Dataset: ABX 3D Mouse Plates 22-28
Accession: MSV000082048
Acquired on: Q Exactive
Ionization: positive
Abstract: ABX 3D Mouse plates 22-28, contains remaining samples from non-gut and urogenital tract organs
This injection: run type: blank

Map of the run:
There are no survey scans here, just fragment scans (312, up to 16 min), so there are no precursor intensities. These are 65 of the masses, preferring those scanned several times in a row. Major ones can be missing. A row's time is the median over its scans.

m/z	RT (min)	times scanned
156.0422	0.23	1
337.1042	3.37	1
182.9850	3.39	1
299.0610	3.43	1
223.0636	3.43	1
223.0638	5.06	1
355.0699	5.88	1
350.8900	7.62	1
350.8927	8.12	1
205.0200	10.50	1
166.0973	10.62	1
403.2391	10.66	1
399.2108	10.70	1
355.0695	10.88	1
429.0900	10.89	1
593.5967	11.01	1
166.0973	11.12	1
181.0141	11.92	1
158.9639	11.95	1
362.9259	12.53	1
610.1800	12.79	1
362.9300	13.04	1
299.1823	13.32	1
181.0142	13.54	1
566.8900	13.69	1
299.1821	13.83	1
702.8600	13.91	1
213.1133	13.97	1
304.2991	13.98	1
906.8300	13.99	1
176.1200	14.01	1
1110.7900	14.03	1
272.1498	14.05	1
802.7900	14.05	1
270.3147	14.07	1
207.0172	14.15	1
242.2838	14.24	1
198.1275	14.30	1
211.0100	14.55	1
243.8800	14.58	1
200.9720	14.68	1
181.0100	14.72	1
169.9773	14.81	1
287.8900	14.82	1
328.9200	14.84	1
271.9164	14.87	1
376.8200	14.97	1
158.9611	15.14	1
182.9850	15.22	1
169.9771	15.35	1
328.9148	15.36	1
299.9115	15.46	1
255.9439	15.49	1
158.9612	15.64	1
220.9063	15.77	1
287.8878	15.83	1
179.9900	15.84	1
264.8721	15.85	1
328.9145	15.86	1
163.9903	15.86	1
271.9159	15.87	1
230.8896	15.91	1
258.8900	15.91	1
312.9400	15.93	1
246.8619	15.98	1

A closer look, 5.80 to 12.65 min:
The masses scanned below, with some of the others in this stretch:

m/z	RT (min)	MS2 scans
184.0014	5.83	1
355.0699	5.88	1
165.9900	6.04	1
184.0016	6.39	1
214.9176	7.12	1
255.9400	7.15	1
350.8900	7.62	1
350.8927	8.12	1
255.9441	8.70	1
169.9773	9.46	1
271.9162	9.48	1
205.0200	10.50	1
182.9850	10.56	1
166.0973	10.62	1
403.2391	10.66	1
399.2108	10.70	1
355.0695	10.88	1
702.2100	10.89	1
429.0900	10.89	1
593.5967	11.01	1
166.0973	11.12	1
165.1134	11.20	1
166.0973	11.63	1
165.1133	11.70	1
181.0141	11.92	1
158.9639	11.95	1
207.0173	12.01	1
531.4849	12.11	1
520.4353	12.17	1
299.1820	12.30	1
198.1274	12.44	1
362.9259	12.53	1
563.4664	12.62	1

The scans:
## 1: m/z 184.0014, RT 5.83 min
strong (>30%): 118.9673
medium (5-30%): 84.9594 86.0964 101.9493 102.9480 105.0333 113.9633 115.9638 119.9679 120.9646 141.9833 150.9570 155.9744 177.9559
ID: Reads as inorganic or metal-containing ion. (p = 0.80)

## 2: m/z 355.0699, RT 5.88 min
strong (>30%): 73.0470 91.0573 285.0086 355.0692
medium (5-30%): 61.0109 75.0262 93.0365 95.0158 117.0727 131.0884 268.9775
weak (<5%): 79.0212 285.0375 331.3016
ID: Reads as siloxane background ion. (p = 0.95)

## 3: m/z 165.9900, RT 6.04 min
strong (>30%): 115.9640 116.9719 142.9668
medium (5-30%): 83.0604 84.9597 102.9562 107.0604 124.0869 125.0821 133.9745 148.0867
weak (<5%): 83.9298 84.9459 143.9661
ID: Reads as inorganic or metal-containing ion. (p = 0.80)

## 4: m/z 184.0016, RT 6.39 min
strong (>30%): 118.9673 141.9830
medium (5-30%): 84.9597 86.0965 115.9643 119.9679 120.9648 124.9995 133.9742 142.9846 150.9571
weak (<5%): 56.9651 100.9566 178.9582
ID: Reads as inorganic or metal-containing ion. (p = 0.80)

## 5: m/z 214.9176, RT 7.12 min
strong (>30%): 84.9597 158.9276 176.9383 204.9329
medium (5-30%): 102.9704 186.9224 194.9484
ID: Reads as inorganic or metal-containing ion. (p = 0.80)

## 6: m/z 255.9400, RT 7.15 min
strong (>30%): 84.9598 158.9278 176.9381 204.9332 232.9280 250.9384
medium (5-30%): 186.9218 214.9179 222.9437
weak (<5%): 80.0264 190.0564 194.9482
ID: Reads as inorganic or metal-containing ion. (p = 0.80)

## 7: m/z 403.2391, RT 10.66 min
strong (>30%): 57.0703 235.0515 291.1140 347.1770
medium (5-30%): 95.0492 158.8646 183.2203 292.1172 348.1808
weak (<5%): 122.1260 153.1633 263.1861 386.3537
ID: Likely formula C24H35O3P ([M+H]+, ion C24H36O3P+). (p = 0.97). Likely class: Benzene and substituted derivatives.
Peak assignments:
  347.1770 C20H28O3P+ loss of C4H8
  291.1140 C16H20O3P+
  235.0515 C12H12O3P+
  153.1633 C11H21+
  57.0703 C4H9+
Structure candidates for C24H35O3P [M+H]+, most likely first:
  CC(C)(C)c1ccc(OP(O)Oc2ccc(C(C)(C)C)cc2C(C)(C)C)cc1 0.12
  CC(C)(C)c1ccc(OP(O)Oc2ccccc2C(C)(C)C)c(C(C)(C)C)c1 0.09
  CCCCOP(Oc1ccc(C(C)(C)C)cc1)Oc1ccc(C(C)(C)C)cc1 (in silico) 0.04
  not listed 0.75

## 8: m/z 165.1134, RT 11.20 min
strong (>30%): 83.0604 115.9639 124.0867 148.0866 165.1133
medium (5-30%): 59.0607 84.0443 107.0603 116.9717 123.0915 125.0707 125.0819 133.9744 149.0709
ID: The ion is C8H13N4+. (p = 1.00).
Peak assignments:
  165.1133 C8H13N4+ (precursor)
  148.0866 C8H10N3+ loss of NH3
  125.0819 C5H9N4+ loss of C3H4
  124.0867 C6H10N3+ loss of C2H3N
  123.0915 C7H11N2+ loss of CH2N2
  107.0603 C6H7N2+ loss of C2H6N2
  83.0604 C4H7N2+ loss of C4H6N2
  59.0607 C2H7N2+

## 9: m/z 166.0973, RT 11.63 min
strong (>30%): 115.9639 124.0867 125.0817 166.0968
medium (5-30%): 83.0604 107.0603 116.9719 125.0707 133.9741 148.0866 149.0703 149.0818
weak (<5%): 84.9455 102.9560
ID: Likely formula C8H11N3O ([M+H]+, ion C8H12N3O+). (p = 0.93).
Peak assignments:
  166.0968 C8H12N3O+ (precursor)
  149.0703 C8H9N2O+ loss of NH3
  148.0866 C8H10N3+ loss of H2O
  125.0707 C6H9N2O+ loss of C2H3N
  124.0867 C6H10N3+ loss of C2H2O
  107.0603 C6H7N2+ loss of C2H5NO
  83.0604 C4H7N2+ loss of C4H5NO

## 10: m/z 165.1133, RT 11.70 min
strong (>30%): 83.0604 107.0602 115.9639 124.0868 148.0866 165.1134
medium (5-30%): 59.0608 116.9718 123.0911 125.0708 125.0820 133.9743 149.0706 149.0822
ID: The ion is C8H13N4+. (p = 1.00).
Peak assignments:
  165.1134 C8H13N4+ (precursor)
  149.0822 C7H9N4+ loss of CH4
  148.0866 C8H10N3+ loss of NH3
  125.0820 C5H9N4+ loss of C3H4
  124.0868 C6H10N3+ loss of C2H3N
  123.0911 C7H11N2+ loss of CH2N2
  107.0602 C6H7N2+ loss of C2H6N2
  83.0604 C4H7N2+ loss of C4H6N2
  59.0608 C2H7N2+

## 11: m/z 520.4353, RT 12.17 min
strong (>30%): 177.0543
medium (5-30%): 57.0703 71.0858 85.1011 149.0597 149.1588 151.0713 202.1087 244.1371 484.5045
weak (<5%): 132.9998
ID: Likely formula C32H54O4 ([M+NH4]+, ion C32H58NO4+). (p = 0.96).
Peak assignments:
  177.0543 C10H9O3+
  149.0597 C9H9O2+
  85.1011 C6H13+
  71.0858 C5H11+
  57.0703 C4H9+

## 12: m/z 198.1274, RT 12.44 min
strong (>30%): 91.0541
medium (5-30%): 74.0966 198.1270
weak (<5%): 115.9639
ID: The ion is C14H16N+. (p = 1.00). Likely class: Benzene and substituted derivatives.
Peak assignments:
  198.1270 C14H16N+ (precursor)
  91.0541 C7H7+

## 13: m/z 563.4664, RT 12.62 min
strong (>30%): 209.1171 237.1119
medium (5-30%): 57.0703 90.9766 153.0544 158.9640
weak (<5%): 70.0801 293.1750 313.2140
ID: Likely formula C35H62O5 ([M+H]+, ion C35H63O5+). (p = 0.94).
Peak assignments:
  293.1750 C17H25O4+
  237.1119 C13H17O4+
  209.1171 C12H17O3+
  153.0544 C8H9O3+
  57.0703 C4H9+

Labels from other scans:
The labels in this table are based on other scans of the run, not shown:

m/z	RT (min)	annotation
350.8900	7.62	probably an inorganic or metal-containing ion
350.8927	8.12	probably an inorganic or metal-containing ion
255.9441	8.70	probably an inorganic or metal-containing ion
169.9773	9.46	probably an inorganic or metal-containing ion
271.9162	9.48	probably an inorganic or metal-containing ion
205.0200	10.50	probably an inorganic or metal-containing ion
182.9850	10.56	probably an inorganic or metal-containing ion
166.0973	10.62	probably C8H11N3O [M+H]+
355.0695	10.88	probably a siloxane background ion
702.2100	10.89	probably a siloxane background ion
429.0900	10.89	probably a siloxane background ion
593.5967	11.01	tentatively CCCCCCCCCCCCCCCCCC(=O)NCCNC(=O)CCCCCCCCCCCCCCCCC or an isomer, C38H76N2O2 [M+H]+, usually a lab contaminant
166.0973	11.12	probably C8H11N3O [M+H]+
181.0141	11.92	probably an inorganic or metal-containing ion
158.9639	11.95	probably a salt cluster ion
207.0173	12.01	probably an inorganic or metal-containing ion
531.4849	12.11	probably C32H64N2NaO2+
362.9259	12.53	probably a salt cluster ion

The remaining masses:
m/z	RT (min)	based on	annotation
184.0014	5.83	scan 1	probably an inorganic or metal-containing ion
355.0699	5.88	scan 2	probably a siloxane background ion
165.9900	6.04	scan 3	probably an inorganic or metal-containing ion
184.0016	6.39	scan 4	probably an inorganic or metal-containing ion
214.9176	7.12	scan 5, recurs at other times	probably an inorganic or metal-containing ion (perhaps background, or a peak's tail)
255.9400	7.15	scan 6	probably an inorganic or metal-containing ion
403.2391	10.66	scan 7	probably C24H35O3P [M+H]+
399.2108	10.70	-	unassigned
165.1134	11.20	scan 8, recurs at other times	C8H13N4+ (perhaps background, or a peak's tail)
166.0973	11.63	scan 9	probably C8H11N3O [M+H]+
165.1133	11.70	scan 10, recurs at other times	C8H13N4+ (perhaps background, or a peak's tail)
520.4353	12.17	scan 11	probably C32H54O4 [M+NH4]+
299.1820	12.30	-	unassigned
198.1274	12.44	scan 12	C14H16N+
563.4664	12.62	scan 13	probably C35H62O5 [M+H]+